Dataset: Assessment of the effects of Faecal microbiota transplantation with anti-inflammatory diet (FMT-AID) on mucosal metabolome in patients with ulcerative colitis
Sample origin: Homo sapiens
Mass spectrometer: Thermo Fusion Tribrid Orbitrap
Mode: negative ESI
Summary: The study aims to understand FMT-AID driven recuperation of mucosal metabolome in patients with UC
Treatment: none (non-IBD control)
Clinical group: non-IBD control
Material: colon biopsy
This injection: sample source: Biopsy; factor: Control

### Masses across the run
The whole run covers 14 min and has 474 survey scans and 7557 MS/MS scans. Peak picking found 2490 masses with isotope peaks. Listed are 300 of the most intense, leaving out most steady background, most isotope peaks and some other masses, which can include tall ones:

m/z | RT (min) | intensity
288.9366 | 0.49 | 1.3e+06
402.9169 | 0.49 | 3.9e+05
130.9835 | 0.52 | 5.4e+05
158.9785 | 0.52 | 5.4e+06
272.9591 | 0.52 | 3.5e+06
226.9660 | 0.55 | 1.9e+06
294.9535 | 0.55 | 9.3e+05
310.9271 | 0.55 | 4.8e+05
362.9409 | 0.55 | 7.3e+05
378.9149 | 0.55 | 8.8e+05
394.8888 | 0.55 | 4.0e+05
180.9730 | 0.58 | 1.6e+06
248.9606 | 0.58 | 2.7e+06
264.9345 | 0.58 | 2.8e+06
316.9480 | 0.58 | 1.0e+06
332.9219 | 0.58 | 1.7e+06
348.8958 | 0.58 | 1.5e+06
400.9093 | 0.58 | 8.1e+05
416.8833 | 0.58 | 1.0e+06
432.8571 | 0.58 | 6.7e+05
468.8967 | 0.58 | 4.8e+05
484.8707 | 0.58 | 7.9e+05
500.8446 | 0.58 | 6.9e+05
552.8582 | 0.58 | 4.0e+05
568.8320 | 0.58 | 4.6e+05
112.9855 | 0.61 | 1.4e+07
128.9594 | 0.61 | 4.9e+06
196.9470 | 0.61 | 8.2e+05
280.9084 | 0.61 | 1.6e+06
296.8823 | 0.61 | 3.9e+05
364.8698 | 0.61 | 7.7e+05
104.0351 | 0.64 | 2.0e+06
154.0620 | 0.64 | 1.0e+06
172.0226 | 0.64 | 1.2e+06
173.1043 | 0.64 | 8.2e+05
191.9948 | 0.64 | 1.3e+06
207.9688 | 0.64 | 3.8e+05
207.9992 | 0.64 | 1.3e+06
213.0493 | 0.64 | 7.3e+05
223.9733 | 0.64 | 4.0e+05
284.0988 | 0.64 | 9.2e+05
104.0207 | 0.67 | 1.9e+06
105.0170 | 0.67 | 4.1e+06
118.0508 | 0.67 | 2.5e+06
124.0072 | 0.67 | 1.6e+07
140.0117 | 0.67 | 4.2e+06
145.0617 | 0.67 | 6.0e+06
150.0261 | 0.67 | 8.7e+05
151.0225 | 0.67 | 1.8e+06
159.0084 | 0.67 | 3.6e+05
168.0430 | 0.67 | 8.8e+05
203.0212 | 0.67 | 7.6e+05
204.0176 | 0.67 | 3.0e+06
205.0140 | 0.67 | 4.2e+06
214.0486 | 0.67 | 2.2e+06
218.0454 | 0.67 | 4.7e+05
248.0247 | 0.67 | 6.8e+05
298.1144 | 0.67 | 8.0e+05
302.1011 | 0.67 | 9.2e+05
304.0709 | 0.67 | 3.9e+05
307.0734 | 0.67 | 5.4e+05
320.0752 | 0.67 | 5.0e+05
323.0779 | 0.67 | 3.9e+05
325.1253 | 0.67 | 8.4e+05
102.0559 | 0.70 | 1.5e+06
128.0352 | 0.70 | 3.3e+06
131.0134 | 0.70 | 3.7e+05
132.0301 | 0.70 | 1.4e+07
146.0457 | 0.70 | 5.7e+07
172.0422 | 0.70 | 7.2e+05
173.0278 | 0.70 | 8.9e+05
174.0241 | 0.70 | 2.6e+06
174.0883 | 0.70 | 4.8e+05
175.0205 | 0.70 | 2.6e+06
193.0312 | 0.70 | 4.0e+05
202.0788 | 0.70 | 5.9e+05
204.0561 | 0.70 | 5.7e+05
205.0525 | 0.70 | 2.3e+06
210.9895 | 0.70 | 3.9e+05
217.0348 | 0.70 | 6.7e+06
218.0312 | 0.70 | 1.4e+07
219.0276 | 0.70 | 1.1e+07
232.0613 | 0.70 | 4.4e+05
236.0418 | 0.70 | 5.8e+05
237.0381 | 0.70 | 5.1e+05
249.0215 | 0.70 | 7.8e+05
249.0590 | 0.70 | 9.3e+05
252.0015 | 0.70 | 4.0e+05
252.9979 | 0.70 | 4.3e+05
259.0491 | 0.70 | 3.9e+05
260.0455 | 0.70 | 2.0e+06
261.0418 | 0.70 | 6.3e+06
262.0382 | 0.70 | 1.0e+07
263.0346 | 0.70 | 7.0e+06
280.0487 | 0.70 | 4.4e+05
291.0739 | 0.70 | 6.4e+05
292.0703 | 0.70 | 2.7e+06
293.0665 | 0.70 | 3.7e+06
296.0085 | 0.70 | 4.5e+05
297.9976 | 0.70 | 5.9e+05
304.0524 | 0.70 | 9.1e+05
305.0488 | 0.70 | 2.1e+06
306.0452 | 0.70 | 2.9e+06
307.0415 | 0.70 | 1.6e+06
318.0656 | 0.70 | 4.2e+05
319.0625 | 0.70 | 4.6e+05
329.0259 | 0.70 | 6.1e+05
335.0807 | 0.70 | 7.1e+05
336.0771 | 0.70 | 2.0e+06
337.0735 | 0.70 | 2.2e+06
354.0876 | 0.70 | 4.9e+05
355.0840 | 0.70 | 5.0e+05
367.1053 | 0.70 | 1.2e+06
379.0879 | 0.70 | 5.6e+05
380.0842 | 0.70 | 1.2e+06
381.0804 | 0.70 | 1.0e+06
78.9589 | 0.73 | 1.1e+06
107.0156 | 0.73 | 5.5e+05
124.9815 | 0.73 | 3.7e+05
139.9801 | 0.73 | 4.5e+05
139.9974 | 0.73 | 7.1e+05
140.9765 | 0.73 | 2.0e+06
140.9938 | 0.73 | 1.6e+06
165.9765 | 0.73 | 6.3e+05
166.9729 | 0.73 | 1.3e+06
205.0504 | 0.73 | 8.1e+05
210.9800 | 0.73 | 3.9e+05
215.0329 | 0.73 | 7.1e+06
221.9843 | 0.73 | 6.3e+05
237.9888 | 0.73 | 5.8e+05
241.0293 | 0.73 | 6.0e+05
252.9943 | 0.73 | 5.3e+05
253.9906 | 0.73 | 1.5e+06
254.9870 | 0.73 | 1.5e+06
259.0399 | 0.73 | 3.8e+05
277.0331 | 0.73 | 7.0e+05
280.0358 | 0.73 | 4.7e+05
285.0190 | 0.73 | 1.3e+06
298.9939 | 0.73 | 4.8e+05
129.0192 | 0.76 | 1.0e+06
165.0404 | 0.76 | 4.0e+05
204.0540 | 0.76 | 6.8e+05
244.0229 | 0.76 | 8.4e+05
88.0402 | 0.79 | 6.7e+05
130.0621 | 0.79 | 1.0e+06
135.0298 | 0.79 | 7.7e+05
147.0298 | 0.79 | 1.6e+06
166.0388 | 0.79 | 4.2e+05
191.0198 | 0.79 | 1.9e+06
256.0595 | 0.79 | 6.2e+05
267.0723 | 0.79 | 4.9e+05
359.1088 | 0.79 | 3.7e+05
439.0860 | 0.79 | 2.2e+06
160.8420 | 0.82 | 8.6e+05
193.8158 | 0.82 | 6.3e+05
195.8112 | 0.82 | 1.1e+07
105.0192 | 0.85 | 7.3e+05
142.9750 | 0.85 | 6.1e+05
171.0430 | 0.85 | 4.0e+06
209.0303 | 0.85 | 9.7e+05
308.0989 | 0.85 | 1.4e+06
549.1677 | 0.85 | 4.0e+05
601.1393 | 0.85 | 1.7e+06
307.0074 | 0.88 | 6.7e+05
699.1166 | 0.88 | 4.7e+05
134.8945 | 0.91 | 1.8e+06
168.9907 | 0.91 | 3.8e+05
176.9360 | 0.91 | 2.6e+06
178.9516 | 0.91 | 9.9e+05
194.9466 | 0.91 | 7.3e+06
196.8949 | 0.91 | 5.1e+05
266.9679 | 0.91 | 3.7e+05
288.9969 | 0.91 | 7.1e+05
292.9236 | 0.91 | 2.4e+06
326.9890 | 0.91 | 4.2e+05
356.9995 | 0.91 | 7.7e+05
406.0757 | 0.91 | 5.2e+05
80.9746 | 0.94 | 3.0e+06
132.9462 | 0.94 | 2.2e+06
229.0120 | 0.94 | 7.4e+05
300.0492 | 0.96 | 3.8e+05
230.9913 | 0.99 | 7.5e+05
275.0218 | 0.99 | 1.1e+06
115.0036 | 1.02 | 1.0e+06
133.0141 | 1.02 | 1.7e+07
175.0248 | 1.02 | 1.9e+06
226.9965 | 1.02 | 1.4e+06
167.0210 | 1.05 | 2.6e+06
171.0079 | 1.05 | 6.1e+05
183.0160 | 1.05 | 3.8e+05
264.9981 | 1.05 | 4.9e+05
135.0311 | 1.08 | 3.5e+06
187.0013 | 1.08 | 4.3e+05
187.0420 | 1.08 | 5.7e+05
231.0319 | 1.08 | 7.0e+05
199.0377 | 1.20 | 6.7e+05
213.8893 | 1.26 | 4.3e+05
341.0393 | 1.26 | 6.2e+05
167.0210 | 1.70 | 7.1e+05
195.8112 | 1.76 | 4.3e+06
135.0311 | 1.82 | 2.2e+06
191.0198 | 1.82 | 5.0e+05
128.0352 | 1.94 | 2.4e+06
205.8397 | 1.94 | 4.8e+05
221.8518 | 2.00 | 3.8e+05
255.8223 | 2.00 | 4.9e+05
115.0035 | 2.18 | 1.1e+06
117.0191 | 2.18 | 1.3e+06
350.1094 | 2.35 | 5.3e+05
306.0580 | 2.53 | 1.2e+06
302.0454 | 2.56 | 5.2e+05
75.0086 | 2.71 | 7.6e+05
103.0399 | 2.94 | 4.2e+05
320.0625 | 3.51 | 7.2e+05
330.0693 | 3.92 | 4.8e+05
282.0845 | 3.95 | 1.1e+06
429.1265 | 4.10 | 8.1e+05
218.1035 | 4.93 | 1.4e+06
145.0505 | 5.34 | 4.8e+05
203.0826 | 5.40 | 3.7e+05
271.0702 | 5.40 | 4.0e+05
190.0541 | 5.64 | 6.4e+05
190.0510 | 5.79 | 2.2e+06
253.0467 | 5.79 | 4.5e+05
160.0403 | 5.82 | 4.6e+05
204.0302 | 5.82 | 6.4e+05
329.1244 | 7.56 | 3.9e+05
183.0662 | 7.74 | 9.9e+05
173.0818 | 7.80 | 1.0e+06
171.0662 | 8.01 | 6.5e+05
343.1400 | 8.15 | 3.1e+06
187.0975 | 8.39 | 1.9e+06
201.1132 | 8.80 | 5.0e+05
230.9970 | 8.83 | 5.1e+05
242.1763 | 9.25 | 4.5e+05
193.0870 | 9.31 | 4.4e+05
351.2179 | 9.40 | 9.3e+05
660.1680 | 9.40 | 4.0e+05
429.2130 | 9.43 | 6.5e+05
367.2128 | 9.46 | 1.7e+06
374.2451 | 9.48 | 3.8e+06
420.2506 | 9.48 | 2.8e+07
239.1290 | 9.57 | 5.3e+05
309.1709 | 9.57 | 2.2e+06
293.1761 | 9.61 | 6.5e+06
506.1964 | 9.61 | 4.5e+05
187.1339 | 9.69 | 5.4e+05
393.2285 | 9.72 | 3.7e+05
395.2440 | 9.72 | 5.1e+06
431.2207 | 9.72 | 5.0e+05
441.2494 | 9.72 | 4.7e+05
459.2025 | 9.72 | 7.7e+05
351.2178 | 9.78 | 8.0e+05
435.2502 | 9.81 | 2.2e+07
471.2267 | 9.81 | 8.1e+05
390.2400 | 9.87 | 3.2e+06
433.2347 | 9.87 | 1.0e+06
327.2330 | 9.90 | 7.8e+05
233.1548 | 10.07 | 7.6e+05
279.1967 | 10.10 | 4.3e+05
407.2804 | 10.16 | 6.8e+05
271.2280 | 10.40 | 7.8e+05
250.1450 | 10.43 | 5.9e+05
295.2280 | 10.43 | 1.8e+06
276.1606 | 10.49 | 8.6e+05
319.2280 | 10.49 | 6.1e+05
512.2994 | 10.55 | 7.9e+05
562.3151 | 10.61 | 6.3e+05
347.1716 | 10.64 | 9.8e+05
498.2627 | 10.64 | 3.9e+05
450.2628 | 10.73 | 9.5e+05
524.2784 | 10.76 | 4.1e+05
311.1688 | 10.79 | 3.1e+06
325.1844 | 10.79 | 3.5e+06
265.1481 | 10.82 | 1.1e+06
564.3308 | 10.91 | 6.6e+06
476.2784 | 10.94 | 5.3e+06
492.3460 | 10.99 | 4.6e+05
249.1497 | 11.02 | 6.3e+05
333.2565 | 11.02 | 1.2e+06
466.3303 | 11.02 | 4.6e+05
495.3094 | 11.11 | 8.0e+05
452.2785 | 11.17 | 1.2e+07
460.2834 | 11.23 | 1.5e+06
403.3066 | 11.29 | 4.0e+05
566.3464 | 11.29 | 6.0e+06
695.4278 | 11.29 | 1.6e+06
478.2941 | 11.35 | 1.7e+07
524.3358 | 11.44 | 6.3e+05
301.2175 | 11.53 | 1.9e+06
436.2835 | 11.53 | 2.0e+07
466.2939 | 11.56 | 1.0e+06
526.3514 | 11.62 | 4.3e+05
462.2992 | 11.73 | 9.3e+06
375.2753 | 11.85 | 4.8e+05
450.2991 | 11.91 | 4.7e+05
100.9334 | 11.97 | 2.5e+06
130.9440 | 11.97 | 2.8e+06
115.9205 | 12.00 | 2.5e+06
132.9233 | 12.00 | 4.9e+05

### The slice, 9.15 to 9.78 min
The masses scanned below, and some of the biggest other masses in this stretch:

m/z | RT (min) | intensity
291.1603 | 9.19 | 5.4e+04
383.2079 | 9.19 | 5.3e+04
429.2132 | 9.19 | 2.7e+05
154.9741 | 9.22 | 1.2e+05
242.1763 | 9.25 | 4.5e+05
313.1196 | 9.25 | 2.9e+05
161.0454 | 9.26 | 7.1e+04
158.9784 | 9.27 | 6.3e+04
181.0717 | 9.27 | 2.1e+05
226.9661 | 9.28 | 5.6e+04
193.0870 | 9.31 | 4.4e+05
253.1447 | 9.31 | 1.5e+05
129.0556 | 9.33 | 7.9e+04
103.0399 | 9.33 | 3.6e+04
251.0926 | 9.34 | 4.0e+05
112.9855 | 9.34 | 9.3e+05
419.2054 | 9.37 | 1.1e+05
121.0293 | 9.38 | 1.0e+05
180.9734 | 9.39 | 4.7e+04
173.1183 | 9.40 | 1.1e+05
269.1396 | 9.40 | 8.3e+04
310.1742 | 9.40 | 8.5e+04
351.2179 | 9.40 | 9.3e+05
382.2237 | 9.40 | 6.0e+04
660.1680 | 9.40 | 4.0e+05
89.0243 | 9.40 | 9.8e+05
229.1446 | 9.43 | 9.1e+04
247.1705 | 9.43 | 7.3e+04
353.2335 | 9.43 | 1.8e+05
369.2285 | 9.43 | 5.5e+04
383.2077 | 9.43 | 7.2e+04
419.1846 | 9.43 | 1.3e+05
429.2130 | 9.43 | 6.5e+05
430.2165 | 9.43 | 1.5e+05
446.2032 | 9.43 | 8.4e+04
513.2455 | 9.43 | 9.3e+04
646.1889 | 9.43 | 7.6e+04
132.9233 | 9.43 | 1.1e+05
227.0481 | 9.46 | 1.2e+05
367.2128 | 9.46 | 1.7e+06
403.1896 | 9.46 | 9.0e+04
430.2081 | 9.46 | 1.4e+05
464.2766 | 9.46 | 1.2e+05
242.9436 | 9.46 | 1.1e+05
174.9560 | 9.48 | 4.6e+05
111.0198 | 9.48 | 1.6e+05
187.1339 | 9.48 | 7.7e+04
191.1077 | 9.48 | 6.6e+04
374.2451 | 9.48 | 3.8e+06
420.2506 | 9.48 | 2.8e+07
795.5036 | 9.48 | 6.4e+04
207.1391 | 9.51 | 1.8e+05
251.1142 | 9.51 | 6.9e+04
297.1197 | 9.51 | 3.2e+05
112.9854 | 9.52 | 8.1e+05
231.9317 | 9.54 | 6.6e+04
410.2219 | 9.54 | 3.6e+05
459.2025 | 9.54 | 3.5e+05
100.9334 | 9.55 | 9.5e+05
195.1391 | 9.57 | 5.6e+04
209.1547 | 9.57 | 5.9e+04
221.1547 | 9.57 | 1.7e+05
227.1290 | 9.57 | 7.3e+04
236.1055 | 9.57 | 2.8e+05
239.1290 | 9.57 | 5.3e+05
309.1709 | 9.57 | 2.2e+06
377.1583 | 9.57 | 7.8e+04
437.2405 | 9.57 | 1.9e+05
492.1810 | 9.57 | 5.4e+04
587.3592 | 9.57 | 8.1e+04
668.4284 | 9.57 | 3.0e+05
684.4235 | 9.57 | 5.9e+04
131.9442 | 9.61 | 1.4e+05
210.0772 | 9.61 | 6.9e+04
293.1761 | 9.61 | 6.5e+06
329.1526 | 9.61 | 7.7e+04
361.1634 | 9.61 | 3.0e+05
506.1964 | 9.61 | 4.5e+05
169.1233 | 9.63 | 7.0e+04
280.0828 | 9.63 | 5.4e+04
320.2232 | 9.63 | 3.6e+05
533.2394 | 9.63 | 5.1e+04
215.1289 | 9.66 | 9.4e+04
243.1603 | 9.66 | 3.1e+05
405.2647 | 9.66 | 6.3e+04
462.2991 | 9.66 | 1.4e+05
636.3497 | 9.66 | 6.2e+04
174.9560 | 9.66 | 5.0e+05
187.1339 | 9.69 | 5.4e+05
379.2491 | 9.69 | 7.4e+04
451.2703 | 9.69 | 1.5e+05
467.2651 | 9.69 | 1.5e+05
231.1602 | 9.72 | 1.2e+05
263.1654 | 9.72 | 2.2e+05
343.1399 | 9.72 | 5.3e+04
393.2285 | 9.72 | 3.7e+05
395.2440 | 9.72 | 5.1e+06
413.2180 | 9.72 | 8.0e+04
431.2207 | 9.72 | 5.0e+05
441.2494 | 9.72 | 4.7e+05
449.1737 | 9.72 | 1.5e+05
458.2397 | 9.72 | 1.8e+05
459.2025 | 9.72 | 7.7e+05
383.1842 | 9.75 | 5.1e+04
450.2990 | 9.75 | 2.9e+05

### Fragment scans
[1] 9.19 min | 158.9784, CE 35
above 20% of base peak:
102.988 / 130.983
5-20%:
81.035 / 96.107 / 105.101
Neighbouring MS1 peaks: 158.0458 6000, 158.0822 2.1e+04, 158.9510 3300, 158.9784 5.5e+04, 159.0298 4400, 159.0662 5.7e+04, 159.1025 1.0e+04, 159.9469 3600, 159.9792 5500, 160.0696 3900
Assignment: Mass differences fit CO to 130.983. No formula scored well. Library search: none. The spectrum may be mixed.

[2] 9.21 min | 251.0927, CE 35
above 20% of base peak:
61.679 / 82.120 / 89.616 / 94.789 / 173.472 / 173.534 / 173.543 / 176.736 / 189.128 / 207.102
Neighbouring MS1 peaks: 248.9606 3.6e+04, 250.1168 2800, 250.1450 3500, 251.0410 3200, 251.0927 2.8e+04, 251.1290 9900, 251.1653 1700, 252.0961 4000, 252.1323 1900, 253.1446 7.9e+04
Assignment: Tentative composition C13H15O5-. Some main peaks are unassigned, so the spectrum may be mixed.

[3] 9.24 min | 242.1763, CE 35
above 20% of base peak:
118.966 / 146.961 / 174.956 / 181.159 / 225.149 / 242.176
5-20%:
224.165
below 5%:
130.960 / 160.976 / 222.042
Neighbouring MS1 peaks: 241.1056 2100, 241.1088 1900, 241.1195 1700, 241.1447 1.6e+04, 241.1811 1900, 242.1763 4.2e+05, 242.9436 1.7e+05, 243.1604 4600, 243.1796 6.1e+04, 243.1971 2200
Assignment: Ion C13H24NO3-, likely [M-H]- of C13H25NO3; structure open.

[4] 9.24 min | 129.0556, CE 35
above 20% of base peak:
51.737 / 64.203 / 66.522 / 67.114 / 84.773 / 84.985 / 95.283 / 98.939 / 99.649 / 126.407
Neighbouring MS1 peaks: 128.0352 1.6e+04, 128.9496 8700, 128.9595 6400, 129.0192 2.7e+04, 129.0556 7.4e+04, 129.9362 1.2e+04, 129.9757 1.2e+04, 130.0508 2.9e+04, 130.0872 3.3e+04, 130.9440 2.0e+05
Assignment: Tentative composition C6H9O3-. A better scan would help confirm this. Some main peaks are unassigned, so the spectrum may be mixed.

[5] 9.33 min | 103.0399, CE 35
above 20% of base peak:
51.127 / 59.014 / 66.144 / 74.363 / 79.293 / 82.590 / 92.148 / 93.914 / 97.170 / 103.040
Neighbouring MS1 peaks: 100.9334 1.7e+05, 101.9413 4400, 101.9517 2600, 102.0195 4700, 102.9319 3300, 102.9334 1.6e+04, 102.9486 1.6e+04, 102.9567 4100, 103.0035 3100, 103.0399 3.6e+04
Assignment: Ion formula C4H7O3-; adduct and structure open. A better scan would help confirm this. Some main peaks are unassigned, so the spectrum may be mixed. The spectrum may be mixed.

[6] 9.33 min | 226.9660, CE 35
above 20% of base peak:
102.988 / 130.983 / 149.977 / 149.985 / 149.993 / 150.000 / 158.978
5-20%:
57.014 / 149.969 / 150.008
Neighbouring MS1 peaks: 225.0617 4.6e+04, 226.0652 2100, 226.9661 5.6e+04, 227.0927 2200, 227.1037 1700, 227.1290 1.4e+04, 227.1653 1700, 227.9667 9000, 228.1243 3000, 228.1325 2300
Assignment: Likely inorganic or metal-containing ion. Estimated probability 0.80.

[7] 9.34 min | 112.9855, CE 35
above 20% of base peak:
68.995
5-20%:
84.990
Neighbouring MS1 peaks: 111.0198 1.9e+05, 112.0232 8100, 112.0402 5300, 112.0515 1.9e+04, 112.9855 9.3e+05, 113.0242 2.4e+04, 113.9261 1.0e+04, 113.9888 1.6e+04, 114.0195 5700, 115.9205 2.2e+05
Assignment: Likely Trifluoroacetic acid, O=C(O)C(F)(F)F (C2HF3O2, [M-H]-). Estimated probability 0.81.
Peak formulas, by exact mass: 68.995 = CF3- (CO2 lost); 84.990 = CF3O- (CO lost)
Ranked candidates for C2HF3O2 [M-H]-: Trifluoroacetic acid, O=C(O)C(F)(F)F: 81%; not listed: 19%

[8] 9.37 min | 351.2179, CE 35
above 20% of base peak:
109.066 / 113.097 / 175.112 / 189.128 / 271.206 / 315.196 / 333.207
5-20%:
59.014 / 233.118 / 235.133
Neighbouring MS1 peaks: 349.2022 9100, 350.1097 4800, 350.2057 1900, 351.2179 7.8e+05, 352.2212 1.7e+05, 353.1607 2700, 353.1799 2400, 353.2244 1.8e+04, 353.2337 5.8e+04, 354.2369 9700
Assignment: C20H32O5, seen as [M-H]-. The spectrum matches Prostaglandin E2, C(CCC)CC(O)C=CC1C(O)CC(=O)C1CC=CCCCC(=O)O (MSI level 2). Could also be prostaglandin h2 (CCCCCC(O)C=CC1C2CC(OO2)C1CC=CCCCC(=O)O). Class: Fatty Acyls.
Peak formulas, by exact mass: 59.014 = C2H3O2-; 109.066 = C7H9O-; 113.097 = C7H13O-; 175.112 = C12H15O-; 189.128 = C13H17O-; 233.118 = C14H17O3-; 235.133 = C14H19O3-; 271.206 = C19H27O- (CH4O4 lost); 315.196 = C20H27O3- (2 H2O lost); 333.207 = C20H29O4- (H2O lost)

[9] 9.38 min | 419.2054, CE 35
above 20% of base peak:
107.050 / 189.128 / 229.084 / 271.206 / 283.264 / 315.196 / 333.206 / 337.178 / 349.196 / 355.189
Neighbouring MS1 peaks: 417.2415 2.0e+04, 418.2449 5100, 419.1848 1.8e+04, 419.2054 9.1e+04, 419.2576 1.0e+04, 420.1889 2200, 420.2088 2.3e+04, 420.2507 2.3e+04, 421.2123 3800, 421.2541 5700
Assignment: Appears at about the same time as scan 8, and together they fit one molecule, C20H32O5, as [M-H]- there and [M-H+HCOONa]- here. Tentatively Prostaglandin E2, CCCCCC(O)C=CC1C(O)CC(=O)C1CC=CCCCC(=O)O or a related isomer (C20H32O5, [M-H+HCOONa]-). This ion alone may not settle the call. Estimated probability 0.53.
Peak formulas, by exact mass: 107.050 = C7H7O-; 189.128 = C13H17O-; 229.084 = C12H14NaO3-; 271.206 = C19H27O-; 315.196 = C20H27O3-; 333.206 = C20H29O4- (CH3NaO3 lost); 355.189 = C20H28NaO4- (CH2O2 + H2O lost)

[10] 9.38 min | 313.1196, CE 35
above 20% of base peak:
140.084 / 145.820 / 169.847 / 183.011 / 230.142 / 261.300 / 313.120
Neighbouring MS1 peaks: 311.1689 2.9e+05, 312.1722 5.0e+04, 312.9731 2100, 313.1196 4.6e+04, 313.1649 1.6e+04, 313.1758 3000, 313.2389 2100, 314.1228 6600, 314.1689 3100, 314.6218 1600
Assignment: Ion formula C17H17N2O4-; adduct and structure open. A better scan would help confirm this.

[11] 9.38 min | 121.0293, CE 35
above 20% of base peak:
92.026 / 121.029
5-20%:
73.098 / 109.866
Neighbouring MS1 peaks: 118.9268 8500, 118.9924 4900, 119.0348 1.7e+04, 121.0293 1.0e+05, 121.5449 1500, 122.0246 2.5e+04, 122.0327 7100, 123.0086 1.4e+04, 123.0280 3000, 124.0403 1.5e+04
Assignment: Tentative composition C7H5O2-. Estimated probability 0.54.
Peak formulas, by exact mass: 92.026 = C6H4O-•; 121.029 = C7H5O2- precursor
Ranked candidates for C7H6O2 [M-H]-: 4-hydroxybenzaldehyde, O=Cc1ccc(O)cc1: 30%; not listed: 70%

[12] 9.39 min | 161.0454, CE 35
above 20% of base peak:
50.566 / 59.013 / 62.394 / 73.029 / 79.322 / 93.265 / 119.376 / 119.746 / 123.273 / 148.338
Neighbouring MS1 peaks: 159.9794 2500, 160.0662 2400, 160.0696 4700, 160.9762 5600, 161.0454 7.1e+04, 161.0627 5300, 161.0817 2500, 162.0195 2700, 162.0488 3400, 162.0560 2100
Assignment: Ion formula C6H9O5-; adduct and structure open. Some main peaks are unassigned, so the spectrum may be mixed.

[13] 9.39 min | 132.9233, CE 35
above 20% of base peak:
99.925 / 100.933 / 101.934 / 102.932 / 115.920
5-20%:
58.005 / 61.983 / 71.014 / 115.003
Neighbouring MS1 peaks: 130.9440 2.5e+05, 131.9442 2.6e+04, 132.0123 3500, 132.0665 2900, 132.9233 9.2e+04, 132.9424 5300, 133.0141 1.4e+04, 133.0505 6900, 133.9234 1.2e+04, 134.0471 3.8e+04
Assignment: Likely inorganic or metal-containing ion. Estimated probability 0.80.

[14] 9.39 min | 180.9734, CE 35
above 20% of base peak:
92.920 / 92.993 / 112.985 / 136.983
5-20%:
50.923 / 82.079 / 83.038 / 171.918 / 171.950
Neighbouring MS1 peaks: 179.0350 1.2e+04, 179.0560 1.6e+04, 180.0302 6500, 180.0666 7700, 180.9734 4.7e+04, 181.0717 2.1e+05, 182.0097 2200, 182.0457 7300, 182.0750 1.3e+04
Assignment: Likely inorganic or metal-containing ion. Estimated probability 0.80. The spectrum may be mixed.

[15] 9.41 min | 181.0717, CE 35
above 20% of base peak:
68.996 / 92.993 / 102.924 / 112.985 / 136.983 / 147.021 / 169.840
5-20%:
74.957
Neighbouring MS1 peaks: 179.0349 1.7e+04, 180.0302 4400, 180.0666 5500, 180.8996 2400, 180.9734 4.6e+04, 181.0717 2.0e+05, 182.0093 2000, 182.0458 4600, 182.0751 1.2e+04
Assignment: Tentative composition C6H13O6-. Some main peaks are unassigned, so the spectrum may be mixed.

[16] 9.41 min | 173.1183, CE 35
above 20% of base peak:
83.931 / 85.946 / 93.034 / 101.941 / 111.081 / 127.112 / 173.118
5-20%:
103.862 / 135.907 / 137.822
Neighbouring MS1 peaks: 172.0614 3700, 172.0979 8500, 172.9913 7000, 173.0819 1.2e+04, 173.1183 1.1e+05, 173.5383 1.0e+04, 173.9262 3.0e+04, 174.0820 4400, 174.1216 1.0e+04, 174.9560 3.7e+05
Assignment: Ion formula C9H17O3-; adduct and structure open.

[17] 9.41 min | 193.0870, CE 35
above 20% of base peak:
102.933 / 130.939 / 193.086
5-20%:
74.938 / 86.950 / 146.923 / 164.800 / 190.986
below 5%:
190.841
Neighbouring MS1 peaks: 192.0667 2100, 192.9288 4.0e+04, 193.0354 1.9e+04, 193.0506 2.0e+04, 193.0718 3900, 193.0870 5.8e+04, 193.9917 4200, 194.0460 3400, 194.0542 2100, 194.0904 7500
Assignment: Ion formula C11H13O3-; adduct and structure open. A better scan would help confirm this. Some main peaks are unassigned, so the spectrum may be mixed. The spectrum may be mixed.

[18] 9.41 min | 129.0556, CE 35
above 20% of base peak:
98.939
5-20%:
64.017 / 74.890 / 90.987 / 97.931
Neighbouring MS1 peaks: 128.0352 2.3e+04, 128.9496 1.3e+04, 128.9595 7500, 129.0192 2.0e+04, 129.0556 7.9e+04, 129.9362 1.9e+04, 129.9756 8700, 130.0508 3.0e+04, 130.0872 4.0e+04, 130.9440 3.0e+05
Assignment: Tentative composition C6H9O3-. Some main peaks are unassigned, so the spectrum may be mixed.

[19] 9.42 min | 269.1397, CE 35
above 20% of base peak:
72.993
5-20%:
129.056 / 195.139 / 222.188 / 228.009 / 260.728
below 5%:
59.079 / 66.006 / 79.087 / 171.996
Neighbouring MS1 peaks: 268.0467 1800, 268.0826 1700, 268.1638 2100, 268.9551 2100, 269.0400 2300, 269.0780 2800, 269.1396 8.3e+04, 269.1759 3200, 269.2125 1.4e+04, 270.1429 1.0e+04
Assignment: Ion formula C14H21O5-; adduct and structure open. A better scan would help confirm this. Estimated probability 0.93.
Peak formulas, by exact mass: 72.993 = C2HO3-; 129.056 = C6H9O3-; 195.139 = C12H19O2- (C2H2O3 lost)

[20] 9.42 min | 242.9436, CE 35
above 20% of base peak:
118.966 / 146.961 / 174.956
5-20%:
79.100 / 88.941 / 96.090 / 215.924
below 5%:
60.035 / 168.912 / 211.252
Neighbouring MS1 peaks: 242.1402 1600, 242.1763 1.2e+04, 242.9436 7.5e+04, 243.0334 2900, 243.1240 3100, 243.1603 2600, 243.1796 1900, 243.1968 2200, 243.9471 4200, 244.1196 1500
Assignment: Likely inorganic or metal-containing ion. A better scan would help confirm this. Estimated probability 0.78.

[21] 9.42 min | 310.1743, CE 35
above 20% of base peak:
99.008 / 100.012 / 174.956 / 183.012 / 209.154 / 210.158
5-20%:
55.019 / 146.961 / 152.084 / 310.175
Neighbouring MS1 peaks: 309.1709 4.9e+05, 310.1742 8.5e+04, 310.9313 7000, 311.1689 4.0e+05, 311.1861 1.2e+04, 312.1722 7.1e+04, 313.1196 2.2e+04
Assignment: Ion C17H25O5-, likely [M-H]- of C17H26O5; structure open. What was isolated is the M+1 isotope of that ion. Estimated probability 0.79.

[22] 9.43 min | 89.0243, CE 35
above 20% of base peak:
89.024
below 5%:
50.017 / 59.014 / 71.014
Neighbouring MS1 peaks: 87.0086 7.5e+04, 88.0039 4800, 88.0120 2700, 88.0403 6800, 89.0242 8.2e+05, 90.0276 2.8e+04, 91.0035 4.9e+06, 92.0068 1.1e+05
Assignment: Tentative composition C3H5O3-. Estimated probability 0.52.
Peak formulas, by exact mass: 59.014 = C2H3O2- (CH2O lost); 71.014 = C3H3O2- (H2O lost); 89.024 = C3H5O3- precursor
Ranked candidates for C3H6O3 [M-H]-: 2-(hydroxymethyl)oxiran-2-ol, OCC1(O)CO1: 14%; 3-(hydroxymethyl)oxiran-2-ol, OCC1OC1O: 4%; Glyceraldehyde, O=CC(O)CO: 4%; not listed: 78%

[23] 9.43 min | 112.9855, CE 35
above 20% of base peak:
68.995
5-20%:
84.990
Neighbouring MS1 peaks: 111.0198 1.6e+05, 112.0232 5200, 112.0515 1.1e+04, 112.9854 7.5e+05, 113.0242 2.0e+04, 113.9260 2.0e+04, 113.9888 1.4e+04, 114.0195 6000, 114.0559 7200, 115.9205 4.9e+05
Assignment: Tentative composition C2F3O2-. Estimated probability 0.54.
Peak formulas, by exact mass: 68.995 = CF3- (CO2 lost); 84.990 = CF3O- (CO lost)
Ranked candidates for C2HF3O2 [M-H]-: Trifluoroacetic acid, O=C(O)C(F)(F)F: 49%; not listed: 51%

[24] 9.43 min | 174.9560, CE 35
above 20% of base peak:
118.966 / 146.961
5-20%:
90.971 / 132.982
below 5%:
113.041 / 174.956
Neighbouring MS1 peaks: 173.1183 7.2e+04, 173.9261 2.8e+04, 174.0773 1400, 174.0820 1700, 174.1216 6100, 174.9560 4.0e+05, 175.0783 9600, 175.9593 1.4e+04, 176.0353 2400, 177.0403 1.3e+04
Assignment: Likely calcium adduct ion: CaC3H3O6-. Estimated probability 0.89.

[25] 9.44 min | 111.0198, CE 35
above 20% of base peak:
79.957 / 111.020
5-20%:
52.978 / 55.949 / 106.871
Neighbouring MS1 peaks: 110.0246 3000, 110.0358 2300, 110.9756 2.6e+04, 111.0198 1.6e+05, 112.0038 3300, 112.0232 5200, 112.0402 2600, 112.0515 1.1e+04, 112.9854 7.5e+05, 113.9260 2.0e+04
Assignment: Likely inorganic or metal-containing ion. Estimated probability 0.65.

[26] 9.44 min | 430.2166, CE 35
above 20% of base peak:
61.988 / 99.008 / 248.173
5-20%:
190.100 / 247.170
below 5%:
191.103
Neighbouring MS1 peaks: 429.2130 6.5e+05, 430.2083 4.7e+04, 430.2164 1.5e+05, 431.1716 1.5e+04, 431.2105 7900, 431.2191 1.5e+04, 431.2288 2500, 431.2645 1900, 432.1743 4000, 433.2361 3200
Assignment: Tentative composition C21H33O9-. What was isolated is the M+1 isotope of that ion.

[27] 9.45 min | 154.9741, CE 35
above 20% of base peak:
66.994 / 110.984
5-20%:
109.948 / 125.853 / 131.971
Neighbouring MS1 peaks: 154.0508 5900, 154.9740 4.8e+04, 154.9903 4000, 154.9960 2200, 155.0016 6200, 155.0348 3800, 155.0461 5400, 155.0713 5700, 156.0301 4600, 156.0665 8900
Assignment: Likely inorganic or metal-containing ion. Estimated probability 0.65.

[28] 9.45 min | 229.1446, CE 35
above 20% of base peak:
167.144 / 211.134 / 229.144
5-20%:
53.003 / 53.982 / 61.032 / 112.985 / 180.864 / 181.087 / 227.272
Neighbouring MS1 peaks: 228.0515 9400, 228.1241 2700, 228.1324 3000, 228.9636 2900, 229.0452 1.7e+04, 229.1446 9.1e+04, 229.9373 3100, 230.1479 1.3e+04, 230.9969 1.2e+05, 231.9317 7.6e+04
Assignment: Tentatively Dodecanedioic acid, O=C(O)CCCCCCCCCCC(=O)O or a related isomer (C12H22O4, [M-H]-). Estimated probability 0.53.
Peak formulas, by exact mass: 53.003 = C3HO-; 167.144 = C11H19O- (CH2O3 lost); 181.087 = C10H13O3-; 211.134 = C12H19O3- (H2O lost); 229.144 = C12H21O4- precursor

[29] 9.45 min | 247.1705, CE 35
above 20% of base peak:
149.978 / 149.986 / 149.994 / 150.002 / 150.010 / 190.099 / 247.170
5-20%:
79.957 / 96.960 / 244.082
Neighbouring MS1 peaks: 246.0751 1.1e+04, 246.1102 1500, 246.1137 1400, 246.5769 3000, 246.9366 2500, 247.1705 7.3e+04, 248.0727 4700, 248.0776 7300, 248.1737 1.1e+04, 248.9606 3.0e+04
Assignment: Tentative composition C16H23O2-. Some main peaks are unassigned, so the spectrum may be mixed.

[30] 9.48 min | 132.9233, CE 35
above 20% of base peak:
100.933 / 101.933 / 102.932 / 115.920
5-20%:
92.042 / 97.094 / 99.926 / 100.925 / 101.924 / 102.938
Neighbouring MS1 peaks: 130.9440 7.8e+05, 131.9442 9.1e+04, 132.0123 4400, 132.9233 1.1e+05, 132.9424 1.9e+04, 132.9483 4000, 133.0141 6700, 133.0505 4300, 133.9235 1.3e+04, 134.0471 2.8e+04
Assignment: Likely inorganic or metal-containing ion. Estimated probability 0.80.

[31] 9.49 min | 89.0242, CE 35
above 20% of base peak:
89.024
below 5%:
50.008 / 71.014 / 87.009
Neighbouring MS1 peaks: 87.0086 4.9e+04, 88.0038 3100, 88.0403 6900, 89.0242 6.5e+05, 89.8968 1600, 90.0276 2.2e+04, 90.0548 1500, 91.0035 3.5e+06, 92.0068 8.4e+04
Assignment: Tentative composition C3H5O3-.

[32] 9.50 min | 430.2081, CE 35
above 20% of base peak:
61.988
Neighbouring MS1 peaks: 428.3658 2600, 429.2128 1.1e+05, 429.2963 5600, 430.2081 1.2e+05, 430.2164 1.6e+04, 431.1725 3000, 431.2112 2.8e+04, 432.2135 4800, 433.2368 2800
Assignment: Tentative composition C20H32NO9-. A better scan would help confirm this. Estimated probability 0.70.

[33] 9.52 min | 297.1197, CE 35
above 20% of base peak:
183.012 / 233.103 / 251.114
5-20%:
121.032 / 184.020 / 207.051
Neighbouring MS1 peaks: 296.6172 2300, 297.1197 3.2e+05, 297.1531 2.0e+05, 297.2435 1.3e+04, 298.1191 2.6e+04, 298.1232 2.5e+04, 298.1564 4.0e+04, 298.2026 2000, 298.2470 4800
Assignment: Mass differences fit CH2O2 to 251.114, CH2O2 + H2O to 233.103. No formula scored well. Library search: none.

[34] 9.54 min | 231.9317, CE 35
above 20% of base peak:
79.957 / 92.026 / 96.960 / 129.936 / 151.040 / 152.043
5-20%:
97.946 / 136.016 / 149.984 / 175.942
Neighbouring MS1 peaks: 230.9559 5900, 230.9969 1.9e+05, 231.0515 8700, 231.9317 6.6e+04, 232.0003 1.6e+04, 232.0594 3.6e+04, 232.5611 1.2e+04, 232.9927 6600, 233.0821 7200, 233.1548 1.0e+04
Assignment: Likely inorganic or metal-containing ion. A better scan would help confirm this. Estimated probability 0.78. The spectrum may be mixed.

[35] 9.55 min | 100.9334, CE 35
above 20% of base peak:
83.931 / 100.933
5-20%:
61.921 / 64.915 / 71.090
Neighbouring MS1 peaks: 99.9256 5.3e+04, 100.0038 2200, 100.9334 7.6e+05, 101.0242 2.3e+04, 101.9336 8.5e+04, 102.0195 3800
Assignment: Likely inorganic or metal-containing ion. Estimated probability 0.65.

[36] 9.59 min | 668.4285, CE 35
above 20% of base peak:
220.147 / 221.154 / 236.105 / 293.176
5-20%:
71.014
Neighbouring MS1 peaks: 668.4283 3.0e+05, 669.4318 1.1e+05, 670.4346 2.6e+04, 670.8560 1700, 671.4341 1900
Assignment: Ranked ion formulas (unconfirmed): C36H63NO8P-, score 0.56; C38H58N3O7-, score 0.13. The first would be C36H64NO8P as [M-H]-. If C36H63NO8P-: peaks explained: 293.176 C17H25O4-, 236.105 C9H19NO4P-, 221.154 C14H21O2-, 71.014 C3H3O2-. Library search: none.

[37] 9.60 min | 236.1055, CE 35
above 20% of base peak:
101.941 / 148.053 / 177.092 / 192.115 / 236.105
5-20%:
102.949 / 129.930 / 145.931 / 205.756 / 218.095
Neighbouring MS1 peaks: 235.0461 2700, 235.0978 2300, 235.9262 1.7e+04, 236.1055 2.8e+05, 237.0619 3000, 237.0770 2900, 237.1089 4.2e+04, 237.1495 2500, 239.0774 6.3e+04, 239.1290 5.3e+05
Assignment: Mass differences fit H2O to 218.095, CO2 to 192.115. Ranked ion formulas (unconfirmed): C9H19NO4P-, score 0.34. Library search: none.

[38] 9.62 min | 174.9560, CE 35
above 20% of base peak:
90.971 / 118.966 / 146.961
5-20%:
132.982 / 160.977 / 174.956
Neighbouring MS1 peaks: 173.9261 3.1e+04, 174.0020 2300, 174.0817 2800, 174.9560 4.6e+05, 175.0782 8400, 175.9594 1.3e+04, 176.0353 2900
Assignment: Likely calcium adduct ion: CaC3H3O6-. Estimated probability 0.89.

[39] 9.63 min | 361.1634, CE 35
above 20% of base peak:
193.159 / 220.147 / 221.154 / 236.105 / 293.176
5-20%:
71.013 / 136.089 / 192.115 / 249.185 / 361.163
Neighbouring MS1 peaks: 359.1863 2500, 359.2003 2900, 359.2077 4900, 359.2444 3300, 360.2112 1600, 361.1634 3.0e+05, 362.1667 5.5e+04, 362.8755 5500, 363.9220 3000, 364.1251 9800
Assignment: [M-H+HCOONa]- of C17H26O4; best candidate, uncertain: CC(C)(C)C1=CC(O)(CCC(=O)O)C=C(C(C)(C)C)C1=O. This ion alone may not settle the call. Estimated probability 0.64.
Peak formulas, by exact mass: 71.013 = C3H3O2-; 136.089 = C9H12O-•; 192.115 = C12H16O2-•; 193.159 = C13H21O-; 220.147 = C14H20O2-•; 221.154 = C14H21O2-; 236.105 = C13H16O4-•; 249.185 = C16H25O2-; 293.176 = C17H25O4- (CHNaO2 lost); 361.163 = C18H26NaO6- precursor

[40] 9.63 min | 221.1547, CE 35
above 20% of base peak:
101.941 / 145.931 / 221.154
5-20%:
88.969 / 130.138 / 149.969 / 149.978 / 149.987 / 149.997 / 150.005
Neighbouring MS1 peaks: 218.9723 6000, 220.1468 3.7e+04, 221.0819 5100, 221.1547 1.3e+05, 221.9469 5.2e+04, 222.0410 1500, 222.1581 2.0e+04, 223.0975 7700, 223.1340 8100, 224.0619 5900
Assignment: Comes out with scan 39, whose fragments include this mass, so it may be a piece formed before the scan. Going by this scan only: Ion formula C14H21O2-; adduct and structure open. A better scan would help confirm this. Some main peaks are unassigned, so the spectrum may be mixed.

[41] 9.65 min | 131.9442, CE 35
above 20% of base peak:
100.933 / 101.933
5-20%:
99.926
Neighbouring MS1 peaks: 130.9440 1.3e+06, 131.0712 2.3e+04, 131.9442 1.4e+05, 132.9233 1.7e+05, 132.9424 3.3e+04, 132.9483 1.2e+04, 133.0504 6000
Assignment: Likely inorganic or metal-containing ion. Estimated probability 0.80.

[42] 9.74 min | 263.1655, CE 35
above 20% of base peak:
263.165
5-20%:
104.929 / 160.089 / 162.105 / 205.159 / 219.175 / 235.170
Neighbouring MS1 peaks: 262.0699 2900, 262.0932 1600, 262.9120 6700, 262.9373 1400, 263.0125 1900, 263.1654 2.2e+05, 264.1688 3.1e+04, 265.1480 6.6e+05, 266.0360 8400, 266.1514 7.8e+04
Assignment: Ion C16H23O3-, likely [M-H]- of C16H24O3; structure open. Estimated probability 0.95.
Peak formulas, by exact mass: 160.089 = C11H12O-•; 162.105 = C11H14O-•; 205.159 = C14H21O- (C2H2O2 lost); 219.175 = C15H23O- (CO2 lost); 235.170 = C15H23O2- (CO lost); 263.165 = C16H23O3- precursor
Ranked candidates for C16H24O3 [M-H]-: 2-(3,5-ditert-butyl-4-hydroxyphenyl)acetic acid, CC(C)(C)c1cc(CC(=O)O)cc(C(C)(C)C)c1O: 19%; (3,5-ditert-butylphenyl)methyl hydrogen carbonate, CC(C)(C)c1cc(COC(=O)O)cc(C(C)(C)C)c1: 3%; not listed: 78%

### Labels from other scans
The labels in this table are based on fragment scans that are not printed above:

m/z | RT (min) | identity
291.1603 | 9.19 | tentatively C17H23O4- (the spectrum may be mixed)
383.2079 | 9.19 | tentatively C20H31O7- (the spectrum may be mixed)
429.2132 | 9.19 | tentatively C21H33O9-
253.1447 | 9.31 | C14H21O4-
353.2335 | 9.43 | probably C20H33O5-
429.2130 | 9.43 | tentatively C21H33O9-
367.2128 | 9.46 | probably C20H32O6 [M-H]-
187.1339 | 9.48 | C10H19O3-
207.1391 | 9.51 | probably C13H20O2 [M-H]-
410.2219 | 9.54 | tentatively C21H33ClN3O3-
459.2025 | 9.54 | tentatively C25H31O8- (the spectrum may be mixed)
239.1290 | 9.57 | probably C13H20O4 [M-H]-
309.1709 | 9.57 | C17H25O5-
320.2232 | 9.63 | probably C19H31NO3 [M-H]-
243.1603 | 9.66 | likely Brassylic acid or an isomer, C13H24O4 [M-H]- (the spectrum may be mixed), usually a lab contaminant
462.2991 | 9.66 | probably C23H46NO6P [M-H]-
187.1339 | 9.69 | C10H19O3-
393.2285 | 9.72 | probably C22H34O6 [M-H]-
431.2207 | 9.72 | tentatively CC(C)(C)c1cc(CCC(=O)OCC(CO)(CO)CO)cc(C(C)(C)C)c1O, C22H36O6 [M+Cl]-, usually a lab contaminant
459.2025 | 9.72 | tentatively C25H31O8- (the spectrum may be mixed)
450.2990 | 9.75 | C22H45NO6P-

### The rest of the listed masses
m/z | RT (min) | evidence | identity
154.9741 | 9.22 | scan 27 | probably an inorganic or metal-containing ion
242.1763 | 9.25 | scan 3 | probably C13H25NO3 [M-H]-
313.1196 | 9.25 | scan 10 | probably C17H17N2O4-
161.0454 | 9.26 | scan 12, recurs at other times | probably C6H9O5- (the spectrum may be mixed) (perhaps background, or a peak's tail)
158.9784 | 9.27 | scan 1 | unassigned
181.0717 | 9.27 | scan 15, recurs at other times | tentatively C6H13O6- (the spectrum may be mixed) (perhaps background, or a peak's tail)
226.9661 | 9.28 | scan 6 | probably an inorganic or metal-containing ion
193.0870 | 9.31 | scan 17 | probably C11H13O3- (the spectrum may be mixed)
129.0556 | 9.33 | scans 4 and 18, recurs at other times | tentatively C6H9O3- (the spectrum may be mixed) (perhaps background, or a peak's tail)
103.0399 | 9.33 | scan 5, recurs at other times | probably C4H7O3- (the spectrum may be mixed) (perhaps background, or a peak's tail)
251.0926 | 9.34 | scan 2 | tentatively C13H15O5- (the spectrum may be mixed)
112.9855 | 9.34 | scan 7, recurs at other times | likely Trifluoroacetic acid, C2HF3O2 [M-H]-, usually a lab contaminant (perhaps background, or a peak's tail)
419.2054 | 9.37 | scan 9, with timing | probably [M-H+HCOONa]- of the molecule that gives 351.2179 (putatively Prostaglandin E2 or an isomer)
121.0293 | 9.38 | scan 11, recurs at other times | tentatively C7H5O2- (perhaps background, or a peak's tail)
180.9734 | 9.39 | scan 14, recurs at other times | probably an inorganic or metal-containing ion (perhaps background, or a peak's tail)
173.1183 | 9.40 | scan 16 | probably C9H17O3-
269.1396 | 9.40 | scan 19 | probably C14H21O5-
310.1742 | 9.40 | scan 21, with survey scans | probably an isotope peak of 309.1709
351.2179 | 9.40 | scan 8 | putatively Prostaglandin E2 or an isomer, C20H32O5 [M-H]-
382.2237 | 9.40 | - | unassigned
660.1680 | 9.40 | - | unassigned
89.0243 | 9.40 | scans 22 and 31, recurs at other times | tentatively C3H5O3- (perhaps background, or a peak's tail)
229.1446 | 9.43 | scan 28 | tentatively Dodecanedioic acid or an isomer, C12H22O4 [M-H]-
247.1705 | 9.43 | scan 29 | tentatively C16H23O2- (the spectrum may be mixed)
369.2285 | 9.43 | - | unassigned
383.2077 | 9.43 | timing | probably [M-H]- of the molecule that gives 429.2130 (tentatively C20H32O7)
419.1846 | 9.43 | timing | probably [M+Cl]- of the molecule that gives 429.2130 (tentatively C20H32O7)
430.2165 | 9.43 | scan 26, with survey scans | probably an isotope peak of 429.2130
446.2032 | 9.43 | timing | probably [M+NO3]- of the molecule that gives 429.2130 (tentatively C20H32O7)
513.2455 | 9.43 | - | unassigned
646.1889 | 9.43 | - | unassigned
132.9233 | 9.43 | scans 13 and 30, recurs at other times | probably an inorganic or metal-containing ion (perhaps background, or a peak's tail)
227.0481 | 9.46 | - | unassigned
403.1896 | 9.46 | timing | probably [M+Cl]- of the molecule that gives 367.2128 (C20H32O6)
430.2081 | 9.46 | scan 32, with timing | probably [M+NO3]- of the molecule that gives 367.2128 (C20H32O6)
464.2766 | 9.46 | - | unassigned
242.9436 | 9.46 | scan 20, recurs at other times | probably an inorganic or metal-containing ion (perhaps background, or a peak's tail)
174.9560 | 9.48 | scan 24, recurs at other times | probably a calcium adduct ion (perhaps background, or a peak's tail)
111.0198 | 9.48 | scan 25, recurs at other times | probably an inorganic or metal-containing ion (perhaps background, or a peak's tail)
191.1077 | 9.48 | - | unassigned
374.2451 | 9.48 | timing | probably [M-H]- of the molecule that gives 410.2219 (tentatively C21H33N3O3)
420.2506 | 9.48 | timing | probably [M+HCOO]- of the molecule that gives 410.2219 (tentatively C21H33N3O3)
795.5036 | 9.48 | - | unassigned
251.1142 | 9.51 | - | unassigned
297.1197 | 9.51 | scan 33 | unassigned
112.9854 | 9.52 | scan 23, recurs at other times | tentatively C2F3O2- (perhaps background, or a peak's tail)
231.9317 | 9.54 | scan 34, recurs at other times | probably an inorganic or metal-containing ion (perhaps background, or a peak's tail)
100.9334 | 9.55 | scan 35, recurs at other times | probably an inorganic or metal-containing ion (perhaps background, or a peak's tail)
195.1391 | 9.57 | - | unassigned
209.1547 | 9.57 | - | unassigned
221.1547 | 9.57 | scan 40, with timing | C14H21O2-, probably an in-source fragment of the molecule that gives 361.1634 (tentatively CC(C)(C)C1=CC(O)(CCC(=O)O)C=C(C(C)(C)C)C1=O), usually a lab contaminant
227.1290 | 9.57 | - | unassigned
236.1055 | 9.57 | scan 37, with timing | probably an in-source fragment of the molecule that gives 361.1634 (tentatively CC(C)(C)C1=CC(O)(CCC(=O)O)C=C(C(C)(C)C)C1=O), usually a lab contaminant
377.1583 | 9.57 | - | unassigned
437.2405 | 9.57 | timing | probably [M+NO3]- of the molecule that gives 410.2219 (tentatively C21H33N3O3)
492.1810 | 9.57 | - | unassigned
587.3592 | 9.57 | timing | probably [2M-H]- of the molecule that gives 361.1634 (tentatively CC(C)(C)C1=CC(O)(CCC(=O)O)C=C(C(C)(C)C)C1=O), usually a lab contaminant
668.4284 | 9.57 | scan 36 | unassigned
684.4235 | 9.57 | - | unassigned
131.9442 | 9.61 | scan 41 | probably an inorganic or metal-containing ion
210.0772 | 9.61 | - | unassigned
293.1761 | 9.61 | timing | probably [M-H]- of the molecule that gives 361.1634 (tentatively CC(C)(C)C1=CC(O)(CCC(=O)O)C=C(C(C)(C)C)C1=O), usually a lab contaminant
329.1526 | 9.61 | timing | probably [M+Cl]- of the molecule that gives 361.1634 (tentatively CC(C)(C)C1=CC(O)(CCC(=O)O)C=C(C(C)(C)C)C1=O), usually a lab contaminant
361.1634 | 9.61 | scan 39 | tentatively CC(C)(C)C1=CC(O)(CCC(=O)O)C=C(C(C)(C)C)C1=O, C17H26O4 [M-H+HCOONa]-, usually a lab contaminant
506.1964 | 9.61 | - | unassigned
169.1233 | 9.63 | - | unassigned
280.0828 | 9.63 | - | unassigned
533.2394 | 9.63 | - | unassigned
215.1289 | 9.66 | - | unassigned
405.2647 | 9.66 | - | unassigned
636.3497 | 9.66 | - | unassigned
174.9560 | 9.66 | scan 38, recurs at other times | probably a calcium adduct ion (perhaps background, or a peak's tail)
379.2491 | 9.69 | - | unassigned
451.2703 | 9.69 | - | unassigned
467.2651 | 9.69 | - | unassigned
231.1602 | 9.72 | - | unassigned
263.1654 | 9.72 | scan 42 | probably C16H24O3 [M-H]-
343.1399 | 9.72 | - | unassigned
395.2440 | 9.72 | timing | probably [M-H]- of the molecule that gives 431.2207 (C22H36O6), usually a lab contaminant
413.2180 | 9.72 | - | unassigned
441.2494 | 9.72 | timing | probably [M+HCOO]- of the molecule that gives 431.2207 (C22H36O6), usually a lab contaminant
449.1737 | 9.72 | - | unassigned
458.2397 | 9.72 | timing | probably [M+NO3]- of the molecule that gives 431.2207 (C22H36O6), usually a lab contaminant
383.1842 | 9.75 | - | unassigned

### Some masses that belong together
- At 9.40 min, 2 masses probably come from one molecule, putatively Prostaglandin E2 or an isomer (C20H32O5): 351.2179 [M-H]- and 419.2054 [M-H+HCOONa]-.
- At 9.43 min, 4 masses probably come from one molecule, C20H32O7: 429.2130 [M+HCOO]-, 383.2077 [M-H]-, 419.1846 [M+Cl]- and 446.2032 [M+NO3]-.
- At 9.46 min, 3 masses probably come from one molecule, C20H32O6: 367.2128 [M-H]-, 403.1896 [M+Cl]- and 430.2081 [M+NO3]-.
- At 9.54 min, 4 masses probably come from one molecule, C21H33N3O3: 410.2219 [M+Cl]-, 374.2451 [M-H]-, 420.2506 [M+HCOO]- and 437.2405 [M+NO3]-.
- At 9.61 min, 6 masses probably come from one molecule, tentatively CC(C)(C)C1=CC(O)(CCC(=O)O)C=C(C(C)(C)C)C1=O (C17H26O4), usually a lab contaminant: 361.1634 [M-H+HCOONa]-, 293.1761 [M-H]-, 329.1526 [M+Cl]-, 587.3592 [2M-H]-, 221.1547 fragment and 236.1055 fragment.
- At 9.72 min, 4 masses probably come from one molecule, tentatively CC(C)(C)c1cc(CCC(=O)OCC(CO)(CO)CO)cc(C(C)(C)C)c1O (C22H36O6), usually a lab contaminant: 431.2207 [M+Cl]-, 395.2440 [M-H]-, 441.2494 [M+HCOO]- and 458.2397 [M+NO3]-.